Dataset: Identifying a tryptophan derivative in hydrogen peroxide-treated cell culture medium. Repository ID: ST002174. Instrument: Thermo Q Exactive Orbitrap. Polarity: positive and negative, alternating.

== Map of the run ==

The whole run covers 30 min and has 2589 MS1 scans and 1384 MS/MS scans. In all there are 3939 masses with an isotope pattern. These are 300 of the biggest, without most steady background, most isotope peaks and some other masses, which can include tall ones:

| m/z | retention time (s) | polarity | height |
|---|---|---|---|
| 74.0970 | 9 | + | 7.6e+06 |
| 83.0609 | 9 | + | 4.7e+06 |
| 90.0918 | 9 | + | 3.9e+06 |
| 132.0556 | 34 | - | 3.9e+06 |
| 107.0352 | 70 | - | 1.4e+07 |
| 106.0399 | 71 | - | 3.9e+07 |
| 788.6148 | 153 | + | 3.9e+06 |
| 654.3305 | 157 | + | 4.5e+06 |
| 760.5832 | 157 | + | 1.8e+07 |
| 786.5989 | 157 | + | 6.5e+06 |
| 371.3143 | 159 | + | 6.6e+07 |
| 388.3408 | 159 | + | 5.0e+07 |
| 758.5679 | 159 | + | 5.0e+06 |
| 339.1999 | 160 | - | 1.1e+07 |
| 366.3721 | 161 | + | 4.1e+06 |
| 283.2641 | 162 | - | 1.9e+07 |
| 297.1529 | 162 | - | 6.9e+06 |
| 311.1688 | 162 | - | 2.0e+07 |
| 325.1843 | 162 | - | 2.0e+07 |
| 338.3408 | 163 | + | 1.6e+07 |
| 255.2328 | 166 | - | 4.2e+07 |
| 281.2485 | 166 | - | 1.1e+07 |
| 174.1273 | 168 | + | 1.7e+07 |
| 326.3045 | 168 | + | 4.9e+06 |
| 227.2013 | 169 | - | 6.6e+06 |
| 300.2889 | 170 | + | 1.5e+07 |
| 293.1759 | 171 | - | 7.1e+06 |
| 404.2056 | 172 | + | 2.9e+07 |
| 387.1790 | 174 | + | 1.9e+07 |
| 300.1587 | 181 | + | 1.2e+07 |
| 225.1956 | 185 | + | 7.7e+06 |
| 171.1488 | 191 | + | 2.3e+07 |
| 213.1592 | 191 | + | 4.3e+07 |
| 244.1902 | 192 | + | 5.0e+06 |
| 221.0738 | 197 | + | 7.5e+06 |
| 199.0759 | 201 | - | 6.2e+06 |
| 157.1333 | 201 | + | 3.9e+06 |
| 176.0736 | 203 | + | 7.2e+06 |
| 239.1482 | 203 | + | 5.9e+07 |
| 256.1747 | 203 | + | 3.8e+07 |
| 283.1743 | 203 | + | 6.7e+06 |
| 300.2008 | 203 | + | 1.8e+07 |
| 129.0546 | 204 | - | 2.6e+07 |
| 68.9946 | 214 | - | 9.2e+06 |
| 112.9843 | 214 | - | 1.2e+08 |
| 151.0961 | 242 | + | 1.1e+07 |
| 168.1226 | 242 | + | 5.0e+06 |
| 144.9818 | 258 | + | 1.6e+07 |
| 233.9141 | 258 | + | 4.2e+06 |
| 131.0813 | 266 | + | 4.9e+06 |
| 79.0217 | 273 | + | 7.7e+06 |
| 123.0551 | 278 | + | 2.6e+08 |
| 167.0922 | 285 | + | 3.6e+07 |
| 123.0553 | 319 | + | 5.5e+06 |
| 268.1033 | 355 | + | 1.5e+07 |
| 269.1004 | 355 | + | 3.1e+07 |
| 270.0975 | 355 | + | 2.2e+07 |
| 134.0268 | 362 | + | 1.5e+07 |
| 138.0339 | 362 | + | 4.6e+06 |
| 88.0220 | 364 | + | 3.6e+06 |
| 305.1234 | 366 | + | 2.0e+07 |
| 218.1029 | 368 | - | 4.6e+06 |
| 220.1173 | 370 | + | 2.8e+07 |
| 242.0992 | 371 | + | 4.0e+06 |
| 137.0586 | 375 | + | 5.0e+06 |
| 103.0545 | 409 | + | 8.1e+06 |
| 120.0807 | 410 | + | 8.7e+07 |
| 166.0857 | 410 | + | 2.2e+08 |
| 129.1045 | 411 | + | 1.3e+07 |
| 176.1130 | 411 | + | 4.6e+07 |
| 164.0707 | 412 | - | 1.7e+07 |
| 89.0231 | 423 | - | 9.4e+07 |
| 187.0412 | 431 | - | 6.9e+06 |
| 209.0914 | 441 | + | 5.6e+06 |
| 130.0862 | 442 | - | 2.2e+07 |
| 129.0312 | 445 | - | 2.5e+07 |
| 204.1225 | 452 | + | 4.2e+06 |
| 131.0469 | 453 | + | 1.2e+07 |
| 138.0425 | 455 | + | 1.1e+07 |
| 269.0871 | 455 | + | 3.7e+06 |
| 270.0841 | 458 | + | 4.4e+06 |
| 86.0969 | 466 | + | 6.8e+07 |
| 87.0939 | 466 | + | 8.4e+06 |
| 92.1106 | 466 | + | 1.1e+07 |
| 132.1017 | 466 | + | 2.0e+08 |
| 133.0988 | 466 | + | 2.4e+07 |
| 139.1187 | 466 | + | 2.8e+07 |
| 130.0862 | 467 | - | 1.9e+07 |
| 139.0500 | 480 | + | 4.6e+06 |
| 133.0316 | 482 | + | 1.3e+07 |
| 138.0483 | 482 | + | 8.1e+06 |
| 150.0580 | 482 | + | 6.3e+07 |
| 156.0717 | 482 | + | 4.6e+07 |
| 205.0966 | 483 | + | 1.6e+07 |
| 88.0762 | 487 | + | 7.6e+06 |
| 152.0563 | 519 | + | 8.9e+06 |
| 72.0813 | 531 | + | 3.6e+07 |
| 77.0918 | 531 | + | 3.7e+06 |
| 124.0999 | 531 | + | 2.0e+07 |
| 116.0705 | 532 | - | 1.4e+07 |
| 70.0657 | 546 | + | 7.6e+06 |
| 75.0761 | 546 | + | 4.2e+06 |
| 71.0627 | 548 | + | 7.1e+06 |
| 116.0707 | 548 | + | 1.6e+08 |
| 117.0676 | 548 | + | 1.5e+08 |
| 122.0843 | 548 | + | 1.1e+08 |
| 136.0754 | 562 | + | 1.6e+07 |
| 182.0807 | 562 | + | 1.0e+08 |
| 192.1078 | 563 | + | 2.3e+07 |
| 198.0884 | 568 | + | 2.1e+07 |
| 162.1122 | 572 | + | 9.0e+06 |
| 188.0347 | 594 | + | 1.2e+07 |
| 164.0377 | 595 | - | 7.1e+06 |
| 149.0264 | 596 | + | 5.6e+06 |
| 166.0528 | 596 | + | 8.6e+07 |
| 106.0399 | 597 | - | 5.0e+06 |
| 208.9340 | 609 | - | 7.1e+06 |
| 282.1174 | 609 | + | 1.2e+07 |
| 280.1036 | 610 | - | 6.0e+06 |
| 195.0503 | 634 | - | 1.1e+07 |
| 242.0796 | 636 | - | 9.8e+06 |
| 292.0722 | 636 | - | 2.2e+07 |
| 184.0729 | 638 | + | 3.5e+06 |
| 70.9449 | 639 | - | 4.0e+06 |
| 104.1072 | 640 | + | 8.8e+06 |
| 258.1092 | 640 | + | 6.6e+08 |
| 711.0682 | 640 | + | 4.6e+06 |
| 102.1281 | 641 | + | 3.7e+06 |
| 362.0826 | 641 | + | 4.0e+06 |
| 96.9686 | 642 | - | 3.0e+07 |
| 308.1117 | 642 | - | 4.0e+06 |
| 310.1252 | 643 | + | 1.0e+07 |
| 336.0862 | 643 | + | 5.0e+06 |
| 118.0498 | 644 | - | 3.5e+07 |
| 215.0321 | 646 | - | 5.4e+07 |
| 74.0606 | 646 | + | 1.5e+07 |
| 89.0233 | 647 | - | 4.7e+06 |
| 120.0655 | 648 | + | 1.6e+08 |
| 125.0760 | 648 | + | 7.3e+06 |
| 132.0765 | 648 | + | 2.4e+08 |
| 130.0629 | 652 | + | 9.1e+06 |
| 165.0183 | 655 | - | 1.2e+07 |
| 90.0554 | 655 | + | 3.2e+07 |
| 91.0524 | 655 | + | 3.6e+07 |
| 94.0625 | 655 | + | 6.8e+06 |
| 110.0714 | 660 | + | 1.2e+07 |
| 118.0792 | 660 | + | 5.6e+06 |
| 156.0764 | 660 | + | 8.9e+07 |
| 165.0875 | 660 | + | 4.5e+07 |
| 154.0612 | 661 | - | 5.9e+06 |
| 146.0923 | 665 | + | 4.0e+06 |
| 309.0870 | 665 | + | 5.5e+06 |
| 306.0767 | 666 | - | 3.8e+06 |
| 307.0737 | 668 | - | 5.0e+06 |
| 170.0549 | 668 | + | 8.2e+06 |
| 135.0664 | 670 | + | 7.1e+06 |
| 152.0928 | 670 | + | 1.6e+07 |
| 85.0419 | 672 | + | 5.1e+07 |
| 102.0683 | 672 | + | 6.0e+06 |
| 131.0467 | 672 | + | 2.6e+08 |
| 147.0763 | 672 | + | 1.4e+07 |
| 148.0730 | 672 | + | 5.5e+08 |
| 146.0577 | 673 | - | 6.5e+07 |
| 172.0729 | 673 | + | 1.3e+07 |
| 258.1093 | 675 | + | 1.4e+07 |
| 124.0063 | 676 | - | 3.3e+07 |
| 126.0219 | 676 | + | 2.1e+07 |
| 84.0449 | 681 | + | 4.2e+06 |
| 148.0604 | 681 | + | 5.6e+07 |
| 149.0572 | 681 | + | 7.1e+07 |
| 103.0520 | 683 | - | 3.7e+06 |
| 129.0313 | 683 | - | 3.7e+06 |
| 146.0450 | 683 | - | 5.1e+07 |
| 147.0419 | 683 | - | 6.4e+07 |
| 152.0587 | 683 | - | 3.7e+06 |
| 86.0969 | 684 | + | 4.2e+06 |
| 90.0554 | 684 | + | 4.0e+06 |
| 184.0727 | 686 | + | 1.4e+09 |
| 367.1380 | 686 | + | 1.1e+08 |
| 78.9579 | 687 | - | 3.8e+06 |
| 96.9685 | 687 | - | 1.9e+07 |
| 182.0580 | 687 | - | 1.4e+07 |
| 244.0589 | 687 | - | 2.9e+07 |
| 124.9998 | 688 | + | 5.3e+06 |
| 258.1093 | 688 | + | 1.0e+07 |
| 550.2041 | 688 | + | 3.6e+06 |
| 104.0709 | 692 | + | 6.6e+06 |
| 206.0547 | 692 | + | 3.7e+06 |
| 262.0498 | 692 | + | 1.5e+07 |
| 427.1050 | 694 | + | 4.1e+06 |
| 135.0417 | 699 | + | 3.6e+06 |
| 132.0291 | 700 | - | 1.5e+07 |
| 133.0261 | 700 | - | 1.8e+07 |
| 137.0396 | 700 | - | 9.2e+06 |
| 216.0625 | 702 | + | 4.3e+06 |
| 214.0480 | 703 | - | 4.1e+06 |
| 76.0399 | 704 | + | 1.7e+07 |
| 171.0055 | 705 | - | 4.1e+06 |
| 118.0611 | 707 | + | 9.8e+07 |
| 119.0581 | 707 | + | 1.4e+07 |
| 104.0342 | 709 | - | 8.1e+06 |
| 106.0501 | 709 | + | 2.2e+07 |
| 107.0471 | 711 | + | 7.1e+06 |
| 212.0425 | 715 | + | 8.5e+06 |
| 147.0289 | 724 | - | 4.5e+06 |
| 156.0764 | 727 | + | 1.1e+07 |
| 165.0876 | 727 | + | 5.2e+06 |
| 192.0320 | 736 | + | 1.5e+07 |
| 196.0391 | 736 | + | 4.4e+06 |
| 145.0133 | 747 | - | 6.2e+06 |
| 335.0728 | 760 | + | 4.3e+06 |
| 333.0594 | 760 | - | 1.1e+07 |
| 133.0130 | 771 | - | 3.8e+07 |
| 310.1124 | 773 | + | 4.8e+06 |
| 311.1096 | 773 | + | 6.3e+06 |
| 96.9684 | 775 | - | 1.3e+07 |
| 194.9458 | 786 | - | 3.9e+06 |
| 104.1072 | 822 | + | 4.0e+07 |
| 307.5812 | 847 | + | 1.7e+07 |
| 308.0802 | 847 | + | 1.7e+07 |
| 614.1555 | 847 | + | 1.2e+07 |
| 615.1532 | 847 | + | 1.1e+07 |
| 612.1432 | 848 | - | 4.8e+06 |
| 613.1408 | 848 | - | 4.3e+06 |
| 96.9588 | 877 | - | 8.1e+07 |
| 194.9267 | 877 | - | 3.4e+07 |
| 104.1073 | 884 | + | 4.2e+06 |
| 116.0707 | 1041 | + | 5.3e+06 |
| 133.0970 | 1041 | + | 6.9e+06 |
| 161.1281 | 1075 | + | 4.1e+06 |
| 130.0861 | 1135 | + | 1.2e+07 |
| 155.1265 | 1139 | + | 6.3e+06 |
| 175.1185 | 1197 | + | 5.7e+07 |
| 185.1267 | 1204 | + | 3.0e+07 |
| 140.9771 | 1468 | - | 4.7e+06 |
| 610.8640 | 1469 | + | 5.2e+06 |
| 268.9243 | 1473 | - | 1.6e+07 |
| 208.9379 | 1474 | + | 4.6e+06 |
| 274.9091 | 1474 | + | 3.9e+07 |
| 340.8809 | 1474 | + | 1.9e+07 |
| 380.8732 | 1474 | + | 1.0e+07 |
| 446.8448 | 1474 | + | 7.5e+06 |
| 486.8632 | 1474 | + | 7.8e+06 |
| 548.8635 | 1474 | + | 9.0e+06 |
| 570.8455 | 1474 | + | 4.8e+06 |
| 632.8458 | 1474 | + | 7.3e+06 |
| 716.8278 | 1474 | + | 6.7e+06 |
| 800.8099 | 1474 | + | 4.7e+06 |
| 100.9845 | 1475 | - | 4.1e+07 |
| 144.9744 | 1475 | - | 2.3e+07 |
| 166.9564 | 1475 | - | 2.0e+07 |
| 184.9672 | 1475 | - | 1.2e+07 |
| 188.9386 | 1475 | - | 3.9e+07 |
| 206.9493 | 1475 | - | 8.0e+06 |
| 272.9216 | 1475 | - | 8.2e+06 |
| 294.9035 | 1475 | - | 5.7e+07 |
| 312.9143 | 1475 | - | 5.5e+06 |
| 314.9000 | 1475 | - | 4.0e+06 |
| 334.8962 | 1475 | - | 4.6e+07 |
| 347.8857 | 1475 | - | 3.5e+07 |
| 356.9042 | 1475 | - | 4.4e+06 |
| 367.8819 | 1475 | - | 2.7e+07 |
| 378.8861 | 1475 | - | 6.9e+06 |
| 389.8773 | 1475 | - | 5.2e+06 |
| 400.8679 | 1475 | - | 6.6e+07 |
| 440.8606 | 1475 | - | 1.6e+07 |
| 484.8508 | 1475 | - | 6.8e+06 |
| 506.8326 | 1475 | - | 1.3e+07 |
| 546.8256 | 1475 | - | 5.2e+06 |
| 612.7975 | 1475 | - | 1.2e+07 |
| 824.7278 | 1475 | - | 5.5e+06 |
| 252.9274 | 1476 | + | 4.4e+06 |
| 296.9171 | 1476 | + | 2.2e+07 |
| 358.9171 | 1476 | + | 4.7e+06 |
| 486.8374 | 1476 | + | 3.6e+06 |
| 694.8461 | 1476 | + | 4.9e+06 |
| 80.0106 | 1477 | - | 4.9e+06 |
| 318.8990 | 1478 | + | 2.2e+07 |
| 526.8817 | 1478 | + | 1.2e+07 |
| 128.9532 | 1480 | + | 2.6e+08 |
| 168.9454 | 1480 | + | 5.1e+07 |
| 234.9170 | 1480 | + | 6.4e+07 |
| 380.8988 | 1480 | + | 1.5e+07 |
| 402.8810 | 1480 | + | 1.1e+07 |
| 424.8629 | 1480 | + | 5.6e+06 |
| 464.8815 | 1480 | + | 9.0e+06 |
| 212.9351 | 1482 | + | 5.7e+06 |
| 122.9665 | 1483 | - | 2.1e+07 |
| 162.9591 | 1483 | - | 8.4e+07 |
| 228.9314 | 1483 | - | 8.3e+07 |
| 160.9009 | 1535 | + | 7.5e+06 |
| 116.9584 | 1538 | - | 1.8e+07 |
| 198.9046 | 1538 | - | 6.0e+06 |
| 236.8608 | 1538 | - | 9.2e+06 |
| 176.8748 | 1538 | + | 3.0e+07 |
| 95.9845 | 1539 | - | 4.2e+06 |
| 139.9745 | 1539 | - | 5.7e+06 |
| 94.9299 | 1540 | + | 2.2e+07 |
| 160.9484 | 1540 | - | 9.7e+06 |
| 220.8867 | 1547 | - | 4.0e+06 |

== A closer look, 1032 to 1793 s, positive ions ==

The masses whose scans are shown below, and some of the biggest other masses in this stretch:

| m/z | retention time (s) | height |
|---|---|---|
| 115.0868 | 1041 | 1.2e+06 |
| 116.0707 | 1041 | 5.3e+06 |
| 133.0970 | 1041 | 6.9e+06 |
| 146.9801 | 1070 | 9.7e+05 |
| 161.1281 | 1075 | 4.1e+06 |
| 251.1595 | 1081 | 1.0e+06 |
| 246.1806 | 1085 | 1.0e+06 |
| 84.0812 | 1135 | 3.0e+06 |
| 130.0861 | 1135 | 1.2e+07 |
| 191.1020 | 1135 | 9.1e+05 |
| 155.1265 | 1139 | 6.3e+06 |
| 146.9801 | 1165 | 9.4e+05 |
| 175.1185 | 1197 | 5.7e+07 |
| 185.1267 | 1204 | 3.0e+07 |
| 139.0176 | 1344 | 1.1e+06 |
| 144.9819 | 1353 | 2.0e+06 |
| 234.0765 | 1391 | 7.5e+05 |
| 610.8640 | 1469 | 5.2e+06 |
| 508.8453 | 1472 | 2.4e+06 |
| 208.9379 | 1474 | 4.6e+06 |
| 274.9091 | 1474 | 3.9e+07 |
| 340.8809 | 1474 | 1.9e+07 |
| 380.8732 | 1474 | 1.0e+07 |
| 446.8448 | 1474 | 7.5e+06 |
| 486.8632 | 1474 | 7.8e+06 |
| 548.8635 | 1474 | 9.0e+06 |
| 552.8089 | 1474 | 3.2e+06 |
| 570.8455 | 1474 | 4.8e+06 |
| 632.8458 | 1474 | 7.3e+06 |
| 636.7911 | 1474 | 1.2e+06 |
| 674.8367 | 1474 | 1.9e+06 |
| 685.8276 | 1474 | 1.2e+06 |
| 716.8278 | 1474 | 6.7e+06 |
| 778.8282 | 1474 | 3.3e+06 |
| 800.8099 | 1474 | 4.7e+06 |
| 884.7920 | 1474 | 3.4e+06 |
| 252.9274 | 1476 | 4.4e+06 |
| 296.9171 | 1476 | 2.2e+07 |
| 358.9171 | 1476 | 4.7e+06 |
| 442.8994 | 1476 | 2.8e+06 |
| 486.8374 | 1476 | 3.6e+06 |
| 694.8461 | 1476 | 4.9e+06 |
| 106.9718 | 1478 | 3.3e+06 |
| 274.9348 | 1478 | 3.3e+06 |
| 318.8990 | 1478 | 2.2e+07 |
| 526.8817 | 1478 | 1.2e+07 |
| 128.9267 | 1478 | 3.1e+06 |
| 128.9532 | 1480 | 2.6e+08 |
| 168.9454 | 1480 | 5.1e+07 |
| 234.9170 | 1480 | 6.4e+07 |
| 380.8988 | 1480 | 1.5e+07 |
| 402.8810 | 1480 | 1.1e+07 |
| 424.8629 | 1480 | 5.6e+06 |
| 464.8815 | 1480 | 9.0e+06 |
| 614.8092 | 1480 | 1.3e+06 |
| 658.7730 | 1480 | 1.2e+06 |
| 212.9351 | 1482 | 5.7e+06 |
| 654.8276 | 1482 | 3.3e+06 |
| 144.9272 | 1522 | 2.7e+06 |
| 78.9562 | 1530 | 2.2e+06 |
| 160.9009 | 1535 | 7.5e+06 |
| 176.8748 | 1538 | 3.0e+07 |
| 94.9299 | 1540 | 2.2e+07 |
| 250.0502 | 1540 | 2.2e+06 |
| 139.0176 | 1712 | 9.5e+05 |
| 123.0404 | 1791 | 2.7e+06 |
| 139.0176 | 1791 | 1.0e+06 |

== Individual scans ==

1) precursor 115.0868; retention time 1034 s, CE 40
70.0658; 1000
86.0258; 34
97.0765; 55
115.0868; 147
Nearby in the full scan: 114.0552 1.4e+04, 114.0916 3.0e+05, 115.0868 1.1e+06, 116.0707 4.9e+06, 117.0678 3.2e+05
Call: C5H11N2O+; most likely C5H10N2O as [M+H]+. No structure assigned. Estimated probability 0.78. Class: Carboxylic acids and derivatives.
Peaks:
  70.0658 C4H8N+ (CH3NO lost)
  97.0765 C5H9N2+ (H2O lost)
  115.0868 C5H11N2O+ (precursor)
Possible structures (probability):
  Ornithine, NCCCC(N)C(=O)O as [M+H-H2O]+, p=0.15
  prolinamide, NC(=O)C1CCCN1 as [M+H]+, p=0.03
  other, p=0.82

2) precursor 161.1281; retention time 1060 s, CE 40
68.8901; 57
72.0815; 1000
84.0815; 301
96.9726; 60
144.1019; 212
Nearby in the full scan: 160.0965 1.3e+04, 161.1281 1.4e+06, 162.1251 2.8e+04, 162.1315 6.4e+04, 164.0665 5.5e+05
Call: Composition C7H17N2O2+; not identified further. Estimated probability 1.00.
Peaks:
  72.0815 C4H10N+ (C3H7NO2 lost)
  84.0815 C5H10N+ (C2H7NO2 lost)
  144.1019 C7H14NO2+ (NH3 lost)

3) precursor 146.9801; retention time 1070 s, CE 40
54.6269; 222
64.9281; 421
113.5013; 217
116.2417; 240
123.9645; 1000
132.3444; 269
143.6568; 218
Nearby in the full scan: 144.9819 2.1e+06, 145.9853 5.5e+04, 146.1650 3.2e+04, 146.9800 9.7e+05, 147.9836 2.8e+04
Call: Reads as inorganic or metal-containing ion. Estimated probability 0.80.

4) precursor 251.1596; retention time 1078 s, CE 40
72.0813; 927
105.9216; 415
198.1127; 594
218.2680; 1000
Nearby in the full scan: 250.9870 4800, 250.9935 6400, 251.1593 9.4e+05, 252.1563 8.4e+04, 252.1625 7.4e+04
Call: Ion formula probably C10H23N2O5+. Estimated probability 0.51.
Peaks:
  72.0813 C4H10N+
  198.1127 C10H16NO3+ (2 H2O + NH3 lost)

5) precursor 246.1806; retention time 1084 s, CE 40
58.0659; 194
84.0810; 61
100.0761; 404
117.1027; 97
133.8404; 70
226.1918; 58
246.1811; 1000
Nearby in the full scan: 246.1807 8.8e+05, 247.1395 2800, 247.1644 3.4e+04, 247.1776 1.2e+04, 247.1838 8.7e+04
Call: Composition C11H24N3O3+; not identified further. Estimated probability 1.00.
Peaks:
  58.0659 C3H8N+
  84.0810 C5H10N+
  100.0761 C5H10NO+
  117.1027 C5H13N2O+
  246.1811 C11H24N3O3+ (precursor)
Possible structures for C11H24N3O3 [M]+ (probability):
  C[N+](C)(C)CC(=O)NCCCCC(N)C(=O)O, p=0.22
  C[N+](C)(C)CC(=O)NC(CCCCN)C(=O)O (in silico), p=0.12
  other, p=0.66

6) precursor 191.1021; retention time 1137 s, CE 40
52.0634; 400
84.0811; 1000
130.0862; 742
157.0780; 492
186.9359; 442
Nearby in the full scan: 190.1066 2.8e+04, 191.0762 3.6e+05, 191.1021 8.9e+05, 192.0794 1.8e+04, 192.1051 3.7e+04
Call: Composition C7H15N2O4+; not identified further. Estimated probability 0.97. Class: Carboxylic acids and derivatives.
Peaks:
  84.0811 C5H10N+
  130.0862 C6H12NO2+ (CH3NO2 lost)
Possible structures for C7H14N2O4 [M+H]+ (probability):
  Lysine Nz-Carboxylic Acid, NC(CCCCNC(=O)O)C(=O)O, p=0.06
  6-amino-2-(carboxyamino)hexanoic acid, NCCCCC(NC(=O)O)C(=O)O, p=0.04
  2-amino-6-[formyl(hydroxy)amino]hexanoic acid, NC(CCCCN(O)C=O)C(=O)O, p=0.03
  other, p=0.87

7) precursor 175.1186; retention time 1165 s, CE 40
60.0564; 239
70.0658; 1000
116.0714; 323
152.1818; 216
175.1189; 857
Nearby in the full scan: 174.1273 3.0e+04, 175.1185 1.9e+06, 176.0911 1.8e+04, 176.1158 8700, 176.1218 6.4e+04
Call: Tentatively Arginine, NC(N)=NCCCC(N)C(=O)O or a related isomer (C6H14N4O2, [M+H]+). Estimated probability 0.52. Class: Carboxylic acids and derivatives.
Peaks:
  70.0658 C4H8N+
  116.0714 C5H10NO2+ (CH5N3 lost)
  175.1189 C6H15N4O2+ (precursor)
Possible structures for C6H14N4O2 [M+H]+ (probability):
  Arginine, NC(N)=NCCCC(N)C(=O)O, p=0.44
  other, p=0.56

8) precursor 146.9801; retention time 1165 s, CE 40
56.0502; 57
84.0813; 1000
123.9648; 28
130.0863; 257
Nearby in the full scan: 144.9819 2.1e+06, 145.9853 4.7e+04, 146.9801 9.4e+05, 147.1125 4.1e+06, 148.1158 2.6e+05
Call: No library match. Formula: undetermined. The spectrum may be mixed.

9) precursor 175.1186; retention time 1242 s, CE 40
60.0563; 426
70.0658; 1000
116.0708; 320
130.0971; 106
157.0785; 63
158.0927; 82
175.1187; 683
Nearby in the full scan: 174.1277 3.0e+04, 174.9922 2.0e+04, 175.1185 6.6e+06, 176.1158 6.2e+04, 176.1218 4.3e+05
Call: Arginine, C6H14N4O2, [M+H]+, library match (level 2). SMILES C(=O)(O)C(N)CCCNC(=N)N.
Peaks:
  70.0658 C4H8N+
  116.0708 C5H10NO2+ (*CCCC(N)C(=O)O)
  130.0971 C5H12N3O+ (CH3NO lost)
  158.0927 C6H12N3O2+ (NH3 lost)
  175.1187 C6H15N4O2+ (precursor)

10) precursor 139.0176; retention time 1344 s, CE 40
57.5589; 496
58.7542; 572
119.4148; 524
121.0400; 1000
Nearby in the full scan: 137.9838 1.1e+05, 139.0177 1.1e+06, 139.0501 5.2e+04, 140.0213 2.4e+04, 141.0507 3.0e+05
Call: Probably not a sample metabolite as such: calcium adduct ion, CaC4H7N2O+. This scan alone may not settle the call. Estimated probability 0.90.

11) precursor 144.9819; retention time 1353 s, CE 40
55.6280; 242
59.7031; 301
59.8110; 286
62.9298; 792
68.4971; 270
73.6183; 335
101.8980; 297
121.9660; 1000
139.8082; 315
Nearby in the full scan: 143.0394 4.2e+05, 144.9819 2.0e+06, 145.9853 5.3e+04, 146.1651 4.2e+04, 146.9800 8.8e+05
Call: Reads as inorganic or metal-containing ion. This scan alone may not settle the call. Estimated probability 0.78.

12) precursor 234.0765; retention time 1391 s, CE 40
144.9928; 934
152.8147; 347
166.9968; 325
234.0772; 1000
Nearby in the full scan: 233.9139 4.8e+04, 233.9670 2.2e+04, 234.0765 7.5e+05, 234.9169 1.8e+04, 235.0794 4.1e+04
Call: Tentatively C[N+](C)(CCO)CCCS(=O)(=O)[O-] (C7H17NO4S, [M+Na]+). Estimated probability 0.65. Class: Organic sulfonic acids and derivatives. This ion alone may not settle the call.
Peaks:
  144.9928 C3H6NaO3S+ (C4H11NO lost)
  234.0772 C7H17NNaO4S+ (precursor)

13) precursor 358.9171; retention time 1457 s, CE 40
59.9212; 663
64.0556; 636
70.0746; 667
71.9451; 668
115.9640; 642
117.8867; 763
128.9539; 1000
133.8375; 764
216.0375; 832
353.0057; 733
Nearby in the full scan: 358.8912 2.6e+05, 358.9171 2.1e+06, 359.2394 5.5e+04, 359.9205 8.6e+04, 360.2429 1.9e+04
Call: Reads as inorganic or metal-containing ion. Estimated probability 0.65.

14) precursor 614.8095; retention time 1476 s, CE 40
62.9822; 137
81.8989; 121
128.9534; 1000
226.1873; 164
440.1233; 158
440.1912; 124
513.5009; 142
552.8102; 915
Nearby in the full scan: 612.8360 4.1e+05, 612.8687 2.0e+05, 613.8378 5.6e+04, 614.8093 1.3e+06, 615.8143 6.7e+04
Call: Reads as inorganic or metal-containing ion. Estimated probability 0.80.

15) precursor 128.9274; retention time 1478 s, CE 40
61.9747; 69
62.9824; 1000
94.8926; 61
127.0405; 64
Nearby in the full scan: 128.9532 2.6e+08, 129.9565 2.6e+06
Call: Reads as inorganic or metal-containing ion. Estimated probability 0.65. The spectrum may be mixed.

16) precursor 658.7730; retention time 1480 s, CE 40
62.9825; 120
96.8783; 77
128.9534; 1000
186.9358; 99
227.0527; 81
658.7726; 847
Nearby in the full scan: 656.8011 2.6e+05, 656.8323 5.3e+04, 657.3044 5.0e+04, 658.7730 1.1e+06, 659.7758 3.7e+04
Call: Reads as inorganic or metal-containing ion. Estimated probability 0.65.

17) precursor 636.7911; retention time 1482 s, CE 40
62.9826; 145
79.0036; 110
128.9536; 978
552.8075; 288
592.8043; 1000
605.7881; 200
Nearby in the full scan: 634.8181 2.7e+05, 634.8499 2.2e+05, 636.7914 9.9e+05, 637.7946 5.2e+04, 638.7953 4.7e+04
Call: Reads as inorganic or metal-containing ion. Estimated probability 0.80.

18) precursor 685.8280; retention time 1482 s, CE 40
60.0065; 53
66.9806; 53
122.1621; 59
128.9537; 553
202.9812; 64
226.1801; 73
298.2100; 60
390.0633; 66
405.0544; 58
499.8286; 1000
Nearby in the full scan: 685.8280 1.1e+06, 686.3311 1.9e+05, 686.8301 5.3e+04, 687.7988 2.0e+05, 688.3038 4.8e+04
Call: Reads as inorganic or metal-containing ion. This scan alone may not settle the call. Estimated probability 0.78.

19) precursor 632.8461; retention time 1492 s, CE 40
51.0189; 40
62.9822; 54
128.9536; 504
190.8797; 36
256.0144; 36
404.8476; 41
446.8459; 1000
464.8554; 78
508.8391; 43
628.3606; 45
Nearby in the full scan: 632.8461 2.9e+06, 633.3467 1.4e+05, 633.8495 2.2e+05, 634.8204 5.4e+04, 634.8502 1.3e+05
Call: Reads as inorganic or metal-containing ion. Estimated probability 0.80.

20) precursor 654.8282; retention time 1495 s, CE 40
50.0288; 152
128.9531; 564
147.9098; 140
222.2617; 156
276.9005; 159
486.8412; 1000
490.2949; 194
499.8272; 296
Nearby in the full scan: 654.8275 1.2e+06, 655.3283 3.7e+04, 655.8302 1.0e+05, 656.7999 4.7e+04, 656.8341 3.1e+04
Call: Reads as inorganic or metal-containing ion. Estimated probability 0.80.

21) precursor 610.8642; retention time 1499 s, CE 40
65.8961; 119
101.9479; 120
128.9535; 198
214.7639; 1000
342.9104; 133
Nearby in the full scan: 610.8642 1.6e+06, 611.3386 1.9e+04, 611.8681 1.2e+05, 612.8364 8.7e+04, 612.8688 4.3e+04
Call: Reads as inorganic or metal-containing ion. Estimated probability 0.65.

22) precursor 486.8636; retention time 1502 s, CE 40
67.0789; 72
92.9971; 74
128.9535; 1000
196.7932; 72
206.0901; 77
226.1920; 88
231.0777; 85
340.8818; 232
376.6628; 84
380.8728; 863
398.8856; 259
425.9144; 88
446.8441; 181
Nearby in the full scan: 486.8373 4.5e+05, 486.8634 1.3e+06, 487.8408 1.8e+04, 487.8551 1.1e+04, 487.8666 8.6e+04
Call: Reads as inorganic or metal-containing ion. Estimated probability 0.80.

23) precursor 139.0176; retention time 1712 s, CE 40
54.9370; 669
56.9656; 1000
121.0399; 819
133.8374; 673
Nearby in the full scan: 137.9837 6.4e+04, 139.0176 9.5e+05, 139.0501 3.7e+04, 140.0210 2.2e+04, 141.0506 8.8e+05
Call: Reads as inorganic or metal-containing ion. Estimated probability 0.65.

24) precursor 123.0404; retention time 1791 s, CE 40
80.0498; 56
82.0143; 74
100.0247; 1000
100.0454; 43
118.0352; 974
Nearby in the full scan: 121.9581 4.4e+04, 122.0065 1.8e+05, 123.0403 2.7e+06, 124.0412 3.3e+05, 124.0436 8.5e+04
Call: Probably not a sample metabolite as such: magnesium adduct ion, MgC4H7N2O+. Estimated probability 0.90.

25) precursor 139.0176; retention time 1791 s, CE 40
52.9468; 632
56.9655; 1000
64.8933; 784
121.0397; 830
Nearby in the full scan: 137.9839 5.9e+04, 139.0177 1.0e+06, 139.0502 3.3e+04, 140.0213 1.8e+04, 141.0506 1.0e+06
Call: Reads as inorganic or metal-containing ion. Estimated probability 0.65.

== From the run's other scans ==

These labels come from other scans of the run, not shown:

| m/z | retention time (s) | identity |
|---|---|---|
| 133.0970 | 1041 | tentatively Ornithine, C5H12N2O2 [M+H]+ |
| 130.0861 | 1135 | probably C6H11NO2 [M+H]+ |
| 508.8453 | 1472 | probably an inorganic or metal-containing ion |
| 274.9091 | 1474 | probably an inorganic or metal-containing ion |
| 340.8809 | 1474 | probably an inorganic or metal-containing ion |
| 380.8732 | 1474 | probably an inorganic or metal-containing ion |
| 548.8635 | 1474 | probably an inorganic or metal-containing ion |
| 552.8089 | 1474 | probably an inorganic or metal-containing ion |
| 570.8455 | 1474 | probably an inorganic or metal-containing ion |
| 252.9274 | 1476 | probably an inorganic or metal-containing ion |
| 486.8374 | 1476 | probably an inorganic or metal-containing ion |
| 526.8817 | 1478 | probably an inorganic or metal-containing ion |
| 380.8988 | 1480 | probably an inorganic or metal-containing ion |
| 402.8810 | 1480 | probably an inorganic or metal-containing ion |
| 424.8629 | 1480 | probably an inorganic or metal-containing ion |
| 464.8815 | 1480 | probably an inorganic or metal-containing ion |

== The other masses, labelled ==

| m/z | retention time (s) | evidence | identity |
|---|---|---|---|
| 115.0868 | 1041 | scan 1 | probably C5H10N2O [M+H]+ |
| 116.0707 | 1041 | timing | probably [M+H-NH3]+ of the molecule that gives 133.0970 (tentatively Ornithine) |
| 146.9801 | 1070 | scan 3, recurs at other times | probably an inorganic or metal-containing ion (perhaps background, or a peak's tail) |
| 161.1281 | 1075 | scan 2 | C7H17N2O2+ |
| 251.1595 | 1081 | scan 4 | tentatively C10H23N2O5+ |
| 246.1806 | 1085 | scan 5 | C11H24N3O3+ |
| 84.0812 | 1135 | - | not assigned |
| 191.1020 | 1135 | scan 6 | C7H15N2O4+ |
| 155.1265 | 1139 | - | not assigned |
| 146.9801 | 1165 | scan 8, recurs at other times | not assigned (perhaps background, or a peak's tail) |
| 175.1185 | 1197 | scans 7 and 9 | putatively Arginine, C6H14N4O2 [M+H]+ |
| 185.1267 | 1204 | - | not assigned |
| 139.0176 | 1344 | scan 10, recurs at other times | probably a calcium adduct ion (perhaps background, or a peak's tail) |
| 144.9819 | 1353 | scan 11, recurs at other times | probably an inorganic or metal-containing ion (perhaps background, or a peak's tail) |
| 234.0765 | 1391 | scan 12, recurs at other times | tentatively C[N+](C)(CCO)CCCS(=O)(=O)[O-], C7H17NO4S [M+Na]+, usually a lab contaminant (perhaps background, or a peak's tail) |
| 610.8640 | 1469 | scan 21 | probably an inorganic or metal-containing ion |
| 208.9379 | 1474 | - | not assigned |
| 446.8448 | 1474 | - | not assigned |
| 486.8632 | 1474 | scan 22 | probably an inorganic or metal-containing ion |
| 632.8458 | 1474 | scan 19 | probably an inorganic or metal-containing ion |
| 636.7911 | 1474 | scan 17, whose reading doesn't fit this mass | not assigned |
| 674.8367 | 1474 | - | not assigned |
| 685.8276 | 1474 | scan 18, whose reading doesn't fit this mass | not assigned |
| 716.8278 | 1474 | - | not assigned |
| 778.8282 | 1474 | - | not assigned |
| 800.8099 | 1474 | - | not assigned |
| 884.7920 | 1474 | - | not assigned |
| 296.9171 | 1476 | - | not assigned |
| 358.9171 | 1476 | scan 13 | probably an inorganic or metal-containing ion |
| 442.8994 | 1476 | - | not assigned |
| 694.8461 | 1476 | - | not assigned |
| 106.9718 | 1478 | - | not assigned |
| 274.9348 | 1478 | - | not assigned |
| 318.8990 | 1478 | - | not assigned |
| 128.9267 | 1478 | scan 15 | probably an inorganic or metal-containing ion |
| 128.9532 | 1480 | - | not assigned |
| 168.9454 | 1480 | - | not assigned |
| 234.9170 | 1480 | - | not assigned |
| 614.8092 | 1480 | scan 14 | probably an inorganic or metal-containing ion |
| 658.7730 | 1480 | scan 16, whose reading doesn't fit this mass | not assigned |
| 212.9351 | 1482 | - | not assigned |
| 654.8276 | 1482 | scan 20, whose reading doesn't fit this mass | not assigned |
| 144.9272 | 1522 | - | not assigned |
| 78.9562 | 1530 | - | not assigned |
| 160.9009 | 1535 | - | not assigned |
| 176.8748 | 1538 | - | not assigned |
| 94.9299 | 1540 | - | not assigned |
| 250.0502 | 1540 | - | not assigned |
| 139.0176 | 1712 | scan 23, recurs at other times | probably an inorganic or metal-containing ion (perhaps background, or a peak's tail) |
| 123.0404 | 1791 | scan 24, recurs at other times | probably a magnesium adduct ion (perhaps background, or a peak's tail) |
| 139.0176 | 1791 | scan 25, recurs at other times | probably an inorganic or metal-containing ion (perhaps background, or a peak's tail) |

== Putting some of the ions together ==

- At 1041 s, 2 masses probably come from one molecule, tentatively Ornithine (C5H12N2O2): 133.0970 [M+H]+ and 116.0707 [M+H-NH3]+.